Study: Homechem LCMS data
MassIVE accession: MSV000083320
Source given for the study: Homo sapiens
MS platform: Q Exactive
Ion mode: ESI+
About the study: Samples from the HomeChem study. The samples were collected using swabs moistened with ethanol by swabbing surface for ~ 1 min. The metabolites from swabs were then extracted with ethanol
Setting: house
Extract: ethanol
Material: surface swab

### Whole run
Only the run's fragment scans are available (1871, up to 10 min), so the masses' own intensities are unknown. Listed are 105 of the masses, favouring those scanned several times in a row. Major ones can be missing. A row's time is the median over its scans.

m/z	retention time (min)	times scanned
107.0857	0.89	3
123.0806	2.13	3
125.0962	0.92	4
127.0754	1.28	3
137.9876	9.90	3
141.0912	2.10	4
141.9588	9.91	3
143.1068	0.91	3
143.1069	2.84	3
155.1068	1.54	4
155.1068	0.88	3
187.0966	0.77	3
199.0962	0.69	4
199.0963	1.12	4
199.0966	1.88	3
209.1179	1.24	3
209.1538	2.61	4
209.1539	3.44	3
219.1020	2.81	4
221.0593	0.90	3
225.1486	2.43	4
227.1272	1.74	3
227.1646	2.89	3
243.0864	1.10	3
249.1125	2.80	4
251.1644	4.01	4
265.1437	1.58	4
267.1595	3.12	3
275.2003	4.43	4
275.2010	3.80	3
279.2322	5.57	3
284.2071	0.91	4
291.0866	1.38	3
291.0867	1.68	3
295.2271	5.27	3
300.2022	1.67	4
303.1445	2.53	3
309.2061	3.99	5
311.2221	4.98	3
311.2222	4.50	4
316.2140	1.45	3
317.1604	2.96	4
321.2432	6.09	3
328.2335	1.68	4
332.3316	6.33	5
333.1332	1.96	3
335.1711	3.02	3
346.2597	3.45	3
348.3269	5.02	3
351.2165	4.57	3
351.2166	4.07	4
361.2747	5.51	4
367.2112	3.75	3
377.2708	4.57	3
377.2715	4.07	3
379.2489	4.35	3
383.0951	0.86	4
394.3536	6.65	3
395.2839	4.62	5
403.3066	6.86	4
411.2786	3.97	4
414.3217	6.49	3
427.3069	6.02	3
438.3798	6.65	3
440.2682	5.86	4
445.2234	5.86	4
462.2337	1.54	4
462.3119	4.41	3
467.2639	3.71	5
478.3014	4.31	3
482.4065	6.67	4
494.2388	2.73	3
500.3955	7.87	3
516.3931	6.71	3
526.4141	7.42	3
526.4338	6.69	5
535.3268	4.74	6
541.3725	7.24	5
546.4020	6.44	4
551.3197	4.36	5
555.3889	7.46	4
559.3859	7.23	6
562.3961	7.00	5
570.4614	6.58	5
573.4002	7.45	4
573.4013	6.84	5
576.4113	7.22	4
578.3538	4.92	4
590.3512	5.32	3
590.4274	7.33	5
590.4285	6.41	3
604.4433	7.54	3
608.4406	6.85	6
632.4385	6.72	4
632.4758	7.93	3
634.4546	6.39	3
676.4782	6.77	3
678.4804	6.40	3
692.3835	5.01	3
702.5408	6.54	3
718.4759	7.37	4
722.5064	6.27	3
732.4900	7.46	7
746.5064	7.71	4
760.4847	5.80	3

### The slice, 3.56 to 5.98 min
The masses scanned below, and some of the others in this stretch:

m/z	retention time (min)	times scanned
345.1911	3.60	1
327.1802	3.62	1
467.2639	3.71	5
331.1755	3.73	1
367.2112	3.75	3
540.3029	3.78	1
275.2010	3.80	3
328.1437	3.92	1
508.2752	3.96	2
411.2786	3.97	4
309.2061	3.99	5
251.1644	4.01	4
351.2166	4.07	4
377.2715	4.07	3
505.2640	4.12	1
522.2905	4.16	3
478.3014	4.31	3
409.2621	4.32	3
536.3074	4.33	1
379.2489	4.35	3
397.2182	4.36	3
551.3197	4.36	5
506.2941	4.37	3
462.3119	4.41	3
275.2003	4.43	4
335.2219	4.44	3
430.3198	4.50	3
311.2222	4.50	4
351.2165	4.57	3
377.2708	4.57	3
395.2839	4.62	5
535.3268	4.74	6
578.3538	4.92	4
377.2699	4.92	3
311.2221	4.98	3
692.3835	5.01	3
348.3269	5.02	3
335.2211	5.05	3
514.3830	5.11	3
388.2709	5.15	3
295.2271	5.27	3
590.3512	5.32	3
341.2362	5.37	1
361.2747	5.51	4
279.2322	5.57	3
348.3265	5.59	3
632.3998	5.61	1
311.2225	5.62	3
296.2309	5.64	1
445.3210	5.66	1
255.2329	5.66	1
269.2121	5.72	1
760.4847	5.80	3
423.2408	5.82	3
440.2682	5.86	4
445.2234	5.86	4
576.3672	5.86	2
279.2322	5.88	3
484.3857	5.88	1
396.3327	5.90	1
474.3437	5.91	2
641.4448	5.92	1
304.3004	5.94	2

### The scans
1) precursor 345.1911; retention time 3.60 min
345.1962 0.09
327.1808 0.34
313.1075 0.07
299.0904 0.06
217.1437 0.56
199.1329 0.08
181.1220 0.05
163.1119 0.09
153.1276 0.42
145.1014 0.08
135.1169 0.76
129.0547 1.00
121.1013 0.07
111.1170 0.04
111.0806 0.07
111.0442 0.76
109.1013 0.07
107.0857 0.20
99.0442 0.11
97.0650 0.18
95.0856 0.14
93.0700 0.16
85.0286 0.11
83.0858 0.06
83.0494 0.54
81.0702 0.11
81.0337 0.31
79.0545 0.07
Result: Composition C17H29O7+; not identified further. Confidence 0.93.
Assigned peaks: 79.0545: C6H7+ | 81.0337: C5H5O+ | 81.0702: C6H9+ | 83.0494: C5H7O+ | 83.0858: C6H11+ | 85.0286: C4H5O2+ | 93.0700: C7H9+ | 95.0856: C7H11+ | 97.0650: C6H9O+ | 99.0442: C5H7O2+ | 107.0857: C8H11+ | 109.1013: C8H13+ | 111.0442: C6H7O2+ | 111.0806: C7H11O+ | 111.1170: C8H15+ | 129.0547: C6H9O3+ | 135.1169: C10H15+ | 145.1014: C11H13+ | 153.1276: C10H17O+ (loss of C7H12O6) | 163.1119: C11H15O+ (loss of C6H14O6) | 181.1220: C11H17O2+ (loss of C6H12O5) | 199.1329: C11H19O3+ (loss of C6H10O4) | 217.1437: C11H21O4+ (loss of C6H8O3) | 327.1808: C17H27O6+ (loss of H2O)

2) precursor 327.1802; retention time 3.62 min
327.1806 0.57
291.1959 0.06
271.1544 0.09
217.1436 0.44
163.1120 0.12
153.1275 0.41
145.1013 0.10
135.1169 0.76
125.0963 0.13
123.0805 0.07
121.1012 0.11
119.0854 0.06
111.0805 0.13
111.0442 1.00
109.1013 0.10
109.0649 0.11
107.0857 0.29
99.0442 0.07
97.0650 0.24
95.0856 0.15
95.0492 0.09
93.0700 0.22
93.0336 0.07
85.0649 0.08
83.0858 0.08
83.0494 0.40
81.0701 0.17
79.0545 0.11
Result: Best ion formula, uncertain: C17H27O6+. A better scan would help confirm this. Confidence 0.70.
Assigned peaks: 79.0545: C6H7+ | 81.0701: C6H9+ | 83.0494: C5H7O+ | 83.0858: C6H11+ | 85.0649: C5H9O+ | 93.0336: C6H5O+ | 93.0700: C7H9+ | 95.0492: C6H7O+ | 95.0856: C7H11+ | 97.0650: C6H9O+ | 99.0442: C5H7O2+ | 107.0857: C8H11+ | 109.0649: C7H9O+ | 109.1013: C8H13+ | 111.0442: C6H7O2+ | 111.0805: C7H11O+ | 119.0854: C9H11+ | 135.1169: C10H15+ (loss of C7H12O6) | 145.1013: C11H13+ (loss of C6H14O6) | 153.1275: C10H17O+ (loss of C7H10O5) | 163.1120: C11H15O+ (loss of C6H12O5) | 217.1436: C11H21O4+ (loss of C6H6O2) | 271.1544: C14H23O5+ (loss of C3H4O) | 327.1806: precursor

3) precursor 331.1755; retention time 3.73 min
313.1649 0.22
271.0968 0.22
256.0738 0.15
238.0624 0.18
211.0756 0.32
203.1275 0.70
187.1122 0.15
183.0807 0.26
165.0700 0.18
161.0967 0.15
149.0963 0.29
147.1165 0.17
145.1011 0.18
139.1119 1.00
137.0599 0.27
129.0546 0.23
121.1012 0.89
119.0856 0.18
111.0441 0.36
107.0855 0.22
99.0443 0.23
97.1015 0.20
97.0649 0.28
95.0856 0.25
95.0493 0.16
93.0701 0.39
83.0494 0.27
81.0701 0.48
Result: Composition C16H27O7+; not identified further. Confidence 0.98.
Assigned peaks: 81.0701: C6H9+ | 83.0494: C5H7O+ | 93.0701: C7H9+ | 95.0493: C6H7O+ | 95.0856: C7H11+ | 97.0649: C6H9O+ | 97.1015: C7H13+ | 99.0443: C5H7O2+ | 107.0855: C8H11+ | 111.0441: C6H7O2+ | 119.0856: C9H11+ | 129.0546: C6H9O3+ | 137.0599: C8H9O2+ (loss of C8H18O5) | 139.1119: C9H15O+ (loss of C7H12O6) | 145.1011: C11H13+ | 147.1165: C11H15+ (loss of C5H12O7) | 161.0967: C11H13O+ | 165.0700: C13H9+ | 183.0807: C13H11O+ | 187.1122: C13H15O+ | 203.1275: C10H19O4+ (loss of C6H8O3) | 313.1649: C16H25O6+ (loss of H2O)

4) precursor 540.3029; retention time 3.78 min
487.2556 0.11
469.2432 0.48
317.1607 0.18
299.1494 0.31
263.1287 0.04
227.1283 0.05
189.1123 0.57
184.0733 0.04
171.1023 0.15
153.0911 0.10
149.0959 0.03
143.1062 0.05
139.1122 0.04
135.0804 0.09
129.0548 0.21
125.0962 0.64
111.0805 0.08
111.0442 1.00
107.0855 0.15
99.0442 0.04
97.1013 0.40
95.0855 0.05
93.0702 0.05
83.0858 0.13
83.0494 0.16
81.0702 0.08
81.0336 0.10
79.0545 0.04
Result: Likely formula C24H42O12 ([M+NH4]+, ion C24H46NO12+). Confidence 0.99.
Assigned peaks: 79.0545: C6H7+ | 81.0336: C5H5O+ | 81.0702: C6H9+ | 83.0494: C5H7O+ | 83.0858: C6H11+ | 93.0702: C7H9+ | 95.0855: C7H11+ | 97.1013: C7H13+ | 107.0855: C8H11+ | 111.0442: C6H7O2+ | 111.0805: C7H11O+ | 129.0548: C6H9O3+ | 143.1062: C8H15O2+ | 153.0911: C9H13O2+ | 171.1023: C9H15O3+ | 189.1123: C9H17O4+ | 227.1283: C12H19O4+ | 263.1287: C15H19O4+ | 317.1607: C15H25O7+ | 469.2432: C24H37O9+ | 487.2556: C24H39O10+ (loss of 2 H2O + NH3)
Structure candidates for C24H42O12 [M+NH4]+, most likely first: O=C(O)CCCCCCCC(=O)OCC(O)C(O)C(O)C(O)COC(=O)CCCCCCCC(=O)O (in silico), p=15% | other, p=85%

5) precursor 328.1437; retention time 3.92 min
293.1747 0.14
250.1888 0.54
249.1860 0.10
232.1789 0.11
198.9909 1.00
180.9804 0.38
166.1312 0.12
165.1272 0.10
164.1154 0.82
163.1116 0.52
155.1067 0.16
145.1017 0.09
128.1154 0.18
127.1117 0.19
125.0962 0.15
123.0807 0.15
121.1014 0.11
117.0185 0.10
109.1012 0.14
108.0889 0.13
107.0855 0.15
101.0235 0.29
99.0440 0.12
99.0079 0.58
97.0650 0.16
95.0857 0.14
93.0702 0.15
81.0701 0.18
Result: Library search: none. No confident formula. Fragments with one fitting formula: 165.1272 C11H17O+, 163.1116 C11H15O+, 155.1067 C9H15O2+, 145.1017 C11H13+, 127.1117 C8H15O+, 117.0185 C4H5O4+, 109.1012 C8H13+, 107.0855 C8H11+, 101.0235 C4H5O3+, 99.0440 C5H7O2+, 99.0079 C4H3O3+, 97.0650 C6H9O+, 95.0857 C7H11+, 93.0702 C7H9+, 81.0701 C6H9+.

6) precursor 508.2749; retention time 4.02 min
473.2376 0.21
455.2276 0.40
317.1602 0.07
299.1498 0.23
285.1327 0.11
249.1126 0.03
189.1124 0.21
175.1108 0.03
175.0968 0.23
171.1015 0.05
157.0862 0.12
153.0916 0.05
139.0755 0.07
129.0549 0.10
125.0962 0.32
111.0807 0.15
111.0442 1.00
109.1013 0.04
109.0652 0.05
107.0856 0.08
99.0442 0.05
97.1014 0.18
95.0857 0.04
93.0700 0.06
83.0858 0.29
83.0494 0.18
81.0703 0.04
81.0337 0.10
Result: Likely formula C23H38O11 ([M+NH4]+, ion C23H42NO11+). Confidence 0.93. Likely class: Carboxylic acids and derivatives.
Assigned peaks: 81.0337: C5H5O+ | 83.0494: C5H7O+ | 83.0858: C6H11+ | 93.0700: C7H9+ | 97.1014: C7H13+ | 99.0442: C5H7O2+ | 107.0856: C8H11+ | 109.0652: C7H9O+ | 111.0442: C6H7O2+ | 111.0807: C7H11O+ | 129.0549: C6H9O3+ | 139.0755: C8H11O2+ | 153.0916: C9H13O2+ | 157.0862: C8H13O3+ | 171.1015: C9H15O3+ | 175.0968: C8H15O4+ | 189.1124: C9H17O4+ | 285.1327: C14H21O6+ | 299.1498: C15H23O6+ | 317.1602: C15H25O7+ (loss of C8H17NO4) | 455.2276: C23H35O9+ (loss of 2 H2O + NH3) | 473.2376: C23H37O10+ (loss of H2O + NH3)

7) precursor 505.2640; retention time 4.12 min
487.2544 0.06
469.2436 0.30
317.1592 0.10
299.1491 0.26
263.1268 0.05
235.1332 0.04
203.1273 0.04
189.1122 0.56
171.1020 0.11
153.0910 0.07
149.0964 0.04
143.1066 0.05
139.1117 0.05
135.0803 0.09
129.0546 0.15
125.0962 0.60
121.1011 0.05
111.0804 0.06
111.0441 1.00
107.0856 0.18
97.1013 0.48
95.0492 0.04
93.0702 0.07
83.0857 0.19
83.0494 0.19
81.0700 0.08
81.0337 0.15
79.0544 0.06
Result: Likely formula C24H40O11 ([M+H]+, ion C24H41O11+). Confidence 0.93.
Assigned peaks: 79.0544: C6H7+ | 81.0337: C5H5O+ | 81.0700: C6H9+ | 83.0494: C5H7O+ | 83.0857: C6H11+ | 93.0702: C7H9+ | 95.0492: C6H7O+ | 97.1013: C7H13+ | 107.0856: C8H11+ | 111.0441: C6H7O2+ | 111.0804: C7H11O+ | 129.0546: C6H9O3+ | 139.1117: C9H15O+ | 143.1066: C8H15O2+ | 153.0910: C9H13O2+ | 171.1020: C9H15O3+ | 189.1122: C9H17O4+ | 299.1491: C15H23O6+ | 317.1592: C15H25O7+ (loss of C9H16O4) | 469.2436: C24H37O9+ (loss of 2 H2O) | 487.2544: C24H39O10+ (loss of H2O)

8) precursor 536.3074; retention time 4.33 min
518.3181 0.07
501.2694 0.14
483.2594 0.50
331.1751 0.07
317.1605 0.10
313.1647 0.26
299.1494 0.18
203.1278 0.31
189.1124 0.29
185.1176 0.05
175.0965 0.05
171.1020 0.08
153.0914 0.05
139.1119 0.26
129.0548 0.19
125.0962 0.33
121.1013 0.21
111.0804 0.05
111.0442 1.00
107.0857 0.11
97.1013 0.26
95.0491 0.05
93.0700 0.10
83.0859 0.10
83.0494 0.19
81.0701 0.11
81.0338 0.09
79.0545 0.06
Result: Likely formula C25H42O11 ([M+NH4]+, ion C25H46NO11+). Confidence 0.91.
Assigned peaks: 79.0545: C6H7+ | 81.0338: C5H5O+ | 81.0701: C6H9+ | 83.0494: C5H7O+ | 83.0859: C6H11+ | 93.0700: C7H9+ | 95.0491: C6H7O+ | 97.1013: C7H13+ | 107.0857: C8H11+ | 111.0442: C6H7O2+ | 111.0804: C7H11O+ | 129.0548: C6H9O3+ | 139.1119: C9H15O+ | 153.0914: C9H13O2+ | 171.1020: C9H15O3+ | 175.0965: C8H15O4+ | 185.1176: C10H17O3+ | 189.1124: C9H17O4+ | 203.1278: C10H19O4+ | 299.1494: C15H23O6+ | 313.1647: C16H25O6+ | 317.1605: C15H25O7+ | 331.1751: C16H27O7+ | 483.2594: C25H39O9+ (loss of 2 H2O + NH3) | 501.2694: C25H41O10+ (loss of H2O + NH3)

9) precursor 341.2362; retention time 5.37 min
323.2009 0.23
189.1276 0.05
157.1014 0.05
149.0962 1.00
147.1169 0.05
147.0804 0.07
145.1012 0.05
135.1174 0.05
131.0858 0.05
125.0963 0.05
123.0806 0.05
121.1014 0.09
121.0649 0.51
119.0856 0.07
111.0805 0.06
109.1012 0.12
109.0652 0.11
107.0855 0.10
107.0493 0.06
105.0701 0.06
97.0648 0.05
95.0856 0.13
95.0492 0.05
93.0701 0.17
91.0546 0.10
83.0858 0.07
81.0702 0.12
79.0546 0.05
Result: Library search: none. No confident formula. Fragments with one fitting formula: 147.1169 C11H15+, 131.0858 C10H11+, 121.0649 C8H9O+, 119.0856 C9H11+, 111.0805 C7H11O+, 109.1012 C8H13+, 109.0652 C7H9O+, 107.0855 C8H11+, 107.0493 C7H7O+, 105.0701 C8H9+, 97.0648 C6H9O+, 95.0856 C7H11+, 93.0701 C7H9+, 91.0546 C7H7+, 83.0858 C6H11+, 81.0702 C6H9+, 79.0546 C6H7+.

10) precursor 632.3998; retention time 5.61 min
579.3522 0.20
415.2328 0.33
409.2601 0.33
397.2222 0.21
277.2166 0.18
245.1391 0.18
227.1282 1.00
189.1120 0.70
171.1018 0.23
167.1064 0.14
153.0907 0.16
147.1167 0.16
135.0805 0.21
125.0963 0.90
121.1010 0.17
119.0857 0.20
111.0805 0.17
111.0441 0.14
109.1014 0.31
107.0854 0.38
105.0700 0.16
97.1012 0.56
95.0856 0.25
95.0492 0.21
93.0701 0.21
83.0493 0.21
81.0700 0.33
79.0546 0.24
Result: Likely formula C32H54O11 ([M+NH4]+, ion C32H58NO11+). Confidence 0.96.
Assigned peaks: 79.0546: C6H7+ | 81.0700: C6H9+ | 83.0493: C5H7O+ | 93.0701: C7H9+ | 95.0492: C6H7O+ | 95.0856: C7H11+ | 97.1012: C7H13+ | 105.0700: C8H9+ | 107.0854: C8H11+ | 109.1014: C8H13+ | 111.0441: C6H7O2+ | 111.0805: C7H11O+ | 119.0857: C9H11+ | 147.1167: C11H15+ | 153.0907: C9H13O2+ | 167.1064: C10H15O2+ | 171.1018: C9H15O3+ | 189.1120: C9H17O4+ | 227.1282: C12H19O4+ | 245.1391: C12H21O5+ | 277.2166: C18H29O2+ | 397.2222: C21H33O7+ | 409.2601: C23H37O6+ | 415.2328: C21H35O8+ | 579.3522: C32H51O9+ (loss of 2 H2O + NH3)

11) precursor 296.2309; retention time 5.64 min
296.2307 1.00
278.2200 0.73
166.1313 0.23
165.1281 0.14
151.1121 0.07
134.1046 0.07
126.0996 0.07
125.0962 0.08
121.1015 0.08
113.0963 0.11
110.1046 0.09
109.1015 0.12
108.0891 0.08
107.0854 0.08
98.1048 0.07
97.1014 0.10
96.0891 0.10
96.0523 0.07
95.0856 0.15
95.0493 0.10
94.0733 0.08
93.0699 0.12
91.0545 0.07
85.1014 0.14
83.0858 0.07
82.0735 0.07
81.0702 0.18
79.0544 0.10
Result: Likely formula C18H30O3 ([M+H]+, ion C18H31O3+). The selected precursor is its M+1 isotope peak. Confidence 0.78.

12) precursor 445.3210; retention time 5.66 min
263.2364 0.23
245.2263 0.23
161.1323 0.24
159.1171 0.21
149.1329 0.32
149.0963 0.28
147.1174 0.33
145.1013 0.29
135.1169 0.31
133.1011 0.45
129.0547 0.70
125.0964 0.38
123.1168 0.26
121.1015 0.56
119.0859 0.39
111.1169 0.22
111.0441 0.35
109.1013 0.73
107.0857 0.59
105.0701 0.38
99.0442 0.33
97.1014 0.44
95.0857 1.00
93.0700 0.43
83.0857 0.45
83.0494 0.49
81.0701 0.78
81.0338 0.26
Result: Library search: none. Ranked ion formulas (unconfirmed): C22H45N4O3S+, score 0.28. Fragments with one fitting formula: 161.1323 C12H17+, 159.1171 C12H15+, 149.1329 C11H17+, 147.1174 C11H15+, 145.1013 C11H13+, 135.1169 C10H15+, 129.0547 C6H9O3+, 123.1168 C9H15+, 119.0859 C9H11+, 111.1169 C8H15+, 111.0441 C6H7O2+, 109.1013 C8H13+, 107.0857 C8H11+, 105.0701 C8H9+, 99.0442 C5H7O2+, 97.1014 C7H13+, 95.0857 C7H11+, 93.0700 C7H9+, 83.0857 C6H11+, 83.0494 C5H7O+, 81.0701 C6H9+, 81.0338 C5H5O+.

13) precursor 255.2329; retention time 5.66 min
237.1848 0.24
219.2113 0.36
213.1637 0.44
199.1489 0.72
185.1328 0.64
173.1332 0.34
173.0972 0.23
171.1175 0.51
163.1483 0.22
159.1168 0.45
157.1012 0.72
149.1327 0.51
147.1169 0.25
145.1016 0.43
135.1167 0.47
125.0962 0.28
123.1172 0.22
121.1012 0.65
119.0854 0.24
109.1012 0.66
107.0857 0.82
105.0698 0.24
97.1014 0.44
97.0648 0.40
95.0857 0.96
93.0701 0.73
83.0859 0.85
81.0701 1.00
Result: Composition C16H31O2+; not identified further. Confidence 0.98.
Assigned peaks: 81.0701: C6H9+ (loss of C10H22O2) | 83.0859: C6H11+ (loss of C10H20O2) | 93.0701: C7H9+ | 95.0857: C7H11+ (loss of C9H20O2) | 97.0648: C6H9O+ (loss of C10H22O) | 97.1014: C7H13+ (loss of C9H18O2) | 105.0698: C8H9+ | 107.0857: C8H11+ | 109.1012: C8H13+ (loss of C8H18O2) | 119.0854: C9H11+ | 123.1172: C9H15+ (loss of C7H16O2) | 135.1167: C10H15+ | 219.2113: C16H27+ (loss of 2 H2O)
Structure candidates for C16H30O2 [M+H]+, most likely first: 11Z-Tetradecenyl acetate, CCC=CCCCCCCCCCCOC(C)=O, p=7% | 9E-Tetradecenyl acetate, CCCCC=CCCCCCCCCOC(C)=O, p=4% | 12E-Tetradecenyl acetate, CC=CCCCCCCCCCCCOC(C)=O, p=3% | other, p=86%

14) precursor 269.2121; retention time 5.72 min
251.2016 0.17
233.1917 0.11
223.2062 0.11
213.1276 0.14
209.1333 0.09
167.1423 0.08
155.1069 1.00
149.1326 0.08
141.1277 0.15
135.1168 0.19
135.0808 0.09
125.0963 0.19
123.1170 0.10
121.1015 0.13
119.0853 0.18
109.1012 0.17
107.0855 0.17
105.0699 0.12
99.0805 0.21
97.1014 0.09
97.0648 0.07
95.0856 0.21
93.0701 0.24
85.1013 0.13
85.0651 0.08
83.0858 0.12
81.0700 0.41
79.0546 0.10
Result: Composition C16H29O3+; not identified further. Confidence 0.99.
Assigned peaks: 79.0546: C6H7+ (loss of C10H22O3) | 81.0700: C6H9+ (loss of C10H20O3) | 83.0858: C6H11+ (loss of C10H18O3) | 85.0651: C5H9O+ (loss of C11H20O2) | 85.1013: C6H13+ (loss of C10H16O3) | 93.0701: C7H9+ (loss of C9H20O3) | 95.0856: C7H11+ (loss of C9H18O3) | 97.0648: C6H9O+ (loss of C10H20O2) | 97.1014: C7H13+ (loss of C9H16O3) | 99.0805: C6H11O+ (loss of C10H18O2) | 105.0699: C8H9+ | 107.0855: C8H11+ (loss of C8H18O3) | 109.1012: C8H13+ (loss of C8H16O3) | 119.0853: C9H11+ | 123.1170: C9H15+ (loss of C7H14O3) | 135.1168: C10H15+ (loss of C6H14O3) | 141.1277: C9H17O+ (loss of C7H12O2) | 149.1326: C11H17+ (loss of C5H12O3) | 155.1069: C9H15O2+ (loss of C7H14O) | 167.1423: C11H19O+ (loss of C5H10O2) | 223.2062: C15H27O+ (loss of CH2O2) | 251.2016: C16H27O2+ (loss of H2O)

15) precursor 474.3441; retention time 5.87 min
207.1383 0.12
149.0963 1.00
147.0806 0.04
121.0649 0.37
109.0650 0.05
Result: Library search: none. Ranked ion formulas (unconfirmed): C25H48NO7+, score 0.57. Assuming C25H48NO7+: peaks explained: 207.1383 C13H19O2+, 121.0649 C8H9O+, 109.0650 C7H9O+.

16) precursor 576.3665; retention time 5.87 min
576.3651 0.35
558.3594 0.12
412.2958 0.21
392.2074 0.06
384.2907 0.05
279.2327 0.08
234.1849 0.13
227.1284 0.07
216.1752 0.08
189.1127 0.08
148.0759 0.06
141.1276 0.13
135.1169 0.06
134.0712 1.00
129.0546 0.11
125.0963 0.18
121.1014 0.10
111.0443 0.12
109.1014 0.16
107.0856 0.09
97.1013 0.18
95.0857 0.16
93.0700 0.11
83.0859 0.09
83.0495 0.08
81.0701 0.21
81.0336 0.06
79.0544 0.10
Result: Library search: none. Ranked ion formulas (unconfirmed): C31H50N3O7+, score 0.57. Top candidate: [M+H]+ of C31H49N3O7. Assuming C31H50N3O7+: fragment formulas: 412.2958 C25H38N3O2+, 392.2074 C21H30NO6+, 384.2907 C25H38NO2+, 279.2327 C18H31O2+, 234.1849 C15H24NO+, 227.1284 C12H19O4+, 216.1752 C15H22N+, 189.1127 C9H17O4+, 148.0759 C9H10NO+, 141.1276 C9H17O+, 135.1169 C10H15+, 134.0712 C7H8N3+, 129.0546 C6H9O3+, 111.0443 C6H7O2+, 109.1014 C8H13+, 107.0856 C8H11+, 97.1013 C7H13+, 95.0857 C7H11+, 93.0700 C7H9+, 83.0859 C6H11+, 83.0495 C5H7O+, 81.0701 C6H9+, 81.0336 C5H5O+, 79.0544 C6H7+.

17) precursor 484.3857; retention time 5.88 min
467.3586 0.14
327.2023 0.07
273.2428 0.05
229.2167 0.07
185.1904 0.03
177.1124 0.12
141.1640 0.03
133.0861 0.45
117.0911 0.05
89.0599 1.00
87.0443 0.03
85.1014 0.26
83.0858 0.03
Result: [M+NH4]+ of C24H50O8; a weak lead is CCCCCCCCCCOCCOCCOCCOCCOCCOCCOCCO or something close to it. Confidence 0.66. Likely class: Organooxygen compounds.
Assigned peaks: 85.1014: C6H13+ | 89.0599: C4H9O2+ | 117.0911: C6H13O2+ | 177.1124: C8H17O4+ | 229.2167: C14H29O2+ | 327.2023: C14H31O8+ (loss of C10H23N) | 467.3586: C24H51O8+ (loss of NH3)

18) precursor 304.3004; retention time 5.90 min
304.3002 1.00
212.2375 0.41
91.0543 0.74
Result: [M]+ of C21H38N: Benzododecinium, CCCCCCCCCCCC[N+](C)(C)Cc1ccccc1, or an isomer much like it. Confidence 0.97. Likely class: Benzene and substituted derivatives.
Assigned peaks: 91.0543: C7H7+ | 212.2375: C14H30N+ (loss of C7H8) | 304.3002: precursor

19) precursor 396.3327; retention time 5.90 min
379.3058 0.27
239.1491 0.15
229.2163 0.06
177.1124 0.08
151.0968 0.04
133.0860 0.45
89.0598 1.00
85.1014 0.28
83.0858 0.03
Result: [M+NH4]+ of C20H42O6; a weak lead is 2-[2-[2-[2-(2-decoxyethoxy)ethoxy]ethoxy]ethoxy]ethanol, CCCCCCCCCCOCCOCCOCCOCCOCCO or something close to it. Confidence 0.52.
Assigned peaks: 85.1014: C6H13+ | 89.0598: C4H9O2+ | 177.1124: C8H17O4+ | 239.1491: C10H23O6+ (loss of C10H23N) | 379.3058: C20H43O6+ (loss of NH3)

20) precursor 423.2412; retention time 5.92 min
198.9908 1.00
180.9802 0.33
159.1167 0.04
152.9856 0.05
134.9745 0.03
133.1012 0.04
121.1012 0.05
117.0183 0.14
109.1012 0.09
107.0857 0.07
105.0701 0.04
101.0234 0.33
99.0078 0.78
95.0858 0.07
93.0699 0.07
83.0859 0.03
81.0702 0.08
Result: [M+H]+ of C20H38O7S; a weak lead is Docusate, CCCCC(CC)COC(=O)CC(C(=O)OCC(CC)CCCC)S(=O)(=O)O or something close to it. Confidence 0.55.
Assigned peaks: 81.0702: C6H9+ | 93.0699: C7H9+ | 95.0858: C7H11+ | 99.0078: C4H3O3+ | 101.0234: C4H5O3+ | 105.0701: C8H9+ | 107.0857: C8H11+ | 109.1012: C8H13+ | 117.0183: C4H5O4+ | 152.9856: C3H5O5S+ | 180.9802: C4H5O6S+ | 198.9908: C4H7O7S+
Structure candidates for C20H38O7S [M+H]+, most likely first: Docusate, CCCCC(CC)COC(=O)CC(C(=O)OCC(CC)CCCC)S(=O)(=O)O, p=28% | 1,4-di(octan-3-yloxy)-1,4-dioxobutane-2-sulfonic acid, CCCCCC(CC)OC(=O)CC(C(=O)OC(CC)CCCCC)S(=O)(=O)O, p=4% | CC(C)CCCC(C)OC(=O)CC(C(=O)OC(C)CCCC(C)C)S(=O)(=O)O, p=4% | 1,4-dioctoxy-1,4-dioxobutane-2-sulfonic acid, CCCCCCCCOC(=O)CC(C(=O)OCCCCCCCC)S(=O)(=O)O, p=4% | 1,4-dioxo-1,4-bis(2-propylpentoxy)butane-2-sulfonic acid, CCCC(CCC)COC(=O)CC(C(=O)OCC(CCC)CCC)S(=O)(=O)O, p=3% | other, p=57%

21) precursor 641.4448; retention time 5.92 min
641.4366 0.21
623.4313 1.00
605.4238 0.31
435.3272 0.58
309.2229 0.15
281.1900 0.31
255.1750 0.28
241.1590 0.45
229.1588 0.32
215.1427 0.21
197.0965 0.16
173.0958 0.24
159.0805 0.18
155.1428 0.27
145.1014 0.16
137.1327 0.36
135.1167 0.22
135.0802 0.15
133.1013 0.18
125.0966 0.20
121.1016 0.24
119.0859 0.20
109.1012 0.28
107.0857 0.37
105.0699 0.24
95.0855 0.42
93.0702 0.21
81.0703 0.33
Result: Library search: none. No confident formula. Mass differences fit 2 H2O to 605.4238. Fragments with one fitting formula: 155.1428 C10H19O+, 145.1014 C11H13+, 137.1327 C10H17+, 135.1167 C10H15+, 119.0859 C9H11+, 109.1012 C8H13+, 107.0857 C8H11+, 105.0699 C8H9+, 95.0855 C7H11+, 93.0702 C7H9+, 81.0703 C6H9+.

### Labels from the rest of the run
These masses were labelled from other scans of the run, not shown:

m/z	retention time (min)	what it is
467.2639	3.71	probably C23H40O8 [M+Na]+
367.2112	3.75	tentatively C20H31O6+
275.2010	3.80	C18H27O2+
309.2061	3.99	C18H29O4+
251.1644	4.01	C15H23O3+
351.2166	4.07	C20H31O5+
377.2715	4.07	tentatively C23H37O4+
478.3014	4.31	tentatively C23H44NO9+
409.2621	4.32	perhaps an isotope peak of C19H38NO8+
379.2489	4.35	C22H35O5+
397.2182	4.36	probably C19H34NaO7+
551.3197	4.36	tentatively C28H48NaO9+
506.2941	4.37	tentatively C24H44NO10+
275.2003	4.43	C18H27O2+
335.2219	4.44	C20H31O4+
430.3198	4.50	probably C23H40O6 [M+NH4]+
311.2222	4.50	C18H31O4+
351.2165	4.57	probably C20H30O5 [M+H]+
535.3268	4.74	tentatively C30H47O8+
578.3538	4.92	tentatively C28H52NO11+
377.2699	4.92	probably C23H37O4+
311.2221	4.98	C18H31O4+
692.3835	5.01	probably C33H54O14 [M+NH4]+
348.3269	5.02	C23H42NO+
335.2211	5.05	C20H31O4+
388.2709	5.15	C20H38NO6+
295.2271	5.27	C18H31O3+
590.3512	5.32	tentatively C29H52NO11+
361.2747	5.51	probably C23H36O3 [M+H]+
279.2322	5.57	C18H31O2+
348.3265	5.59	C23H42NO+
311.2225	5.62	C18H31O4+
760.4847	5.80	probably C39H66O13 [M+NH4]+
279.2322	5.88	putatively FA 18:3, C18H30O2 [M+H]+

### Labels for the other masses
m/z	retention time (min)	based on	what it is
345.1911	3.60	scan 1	C17H29O7+
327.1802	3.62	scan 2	tentatively C17H27O6+
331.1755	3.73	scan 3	C16H27O7+
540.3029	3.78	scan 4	probably C24H42O12 [M+NH4]+
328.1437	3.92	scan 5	unknown
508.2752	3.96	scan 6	probably C23H38O11 [M+NH4]+
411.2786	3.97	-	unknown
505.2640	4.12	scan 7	probably C24H40O11 [M+H]+
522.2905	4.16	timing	probably [M+NH4]+ of the molecule that gives 505.2640 (C24H40O11)
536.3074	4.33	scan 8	probably C25H42O11 [M+NH4]+
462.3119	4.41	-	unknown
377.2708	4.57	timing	probably [M+H-2H2O]+ of the molecule that gives 430.3198 (C23H40O6)
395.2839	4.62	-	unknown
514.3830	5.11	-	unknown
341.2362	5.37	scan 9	unknown
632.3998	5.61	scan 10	probably C32H54O11 [M+NH4]+
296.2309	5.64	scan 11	perhaps an isotope peak of C18H31O3+
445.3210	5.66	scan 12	unknown
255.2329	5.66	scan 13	C16H31O2+
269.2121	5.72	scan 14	C16H29O3+
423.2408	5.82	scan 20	tentatively Docusate or an isomer, C20H38O7S [M+H]+, usually a lab contaminant
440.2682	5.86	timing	probably [M+NH4]+ of the molecule that gives 423.2408 (tentatively Docusate or an isomer), usually a lab contaminant
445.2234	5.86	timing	probably [M+Na]+ of the molecule that gives 423.2408 (tentatively Docusate or an isomer), usually a lab contaminant
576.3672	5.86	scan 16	unknown
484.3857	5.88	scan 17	tentatively CCCCCCCCCCOCCOCCOCCOCCOCCOCCOCCO or an isomer, C24H50O8 [M+NH4]+, usually a lab contaminant
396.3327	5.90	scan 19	tentatively 2-[2-[2-[2-(2-decoxyethoxy)ethoxy]ethoxy]ethoxy]ethanol or an isomer, C20H42O6 [M+NH4]+, usually a lab contaminant
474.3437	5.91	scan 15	unknown
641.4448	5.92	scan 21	unknown
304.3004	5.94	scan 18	Benzododecinium or an isomer, C21H38N [M]+, usually a lab contaminant

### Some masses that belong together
- At 4.12 min, 2 masses probably come from one molecule, C24H40O11: 505.2640 [M+H]+ and 522.2905 [M+NH4]+.
- At 4.50 min, 2 masses probably come from one molecule, C23H40O6: 430.3198 [M+NH4]+ and 377.2708 [M+H-2H2O]+.
- At 5.82 min, 3 masses probably come from one molecule, tentatively Docusate or an isomer (C20H38O7S), usually a lab contaminant: 423.2408 [M+H]+, 445.2234 [M+Na]+ and 440.2682 [M+NH4]+.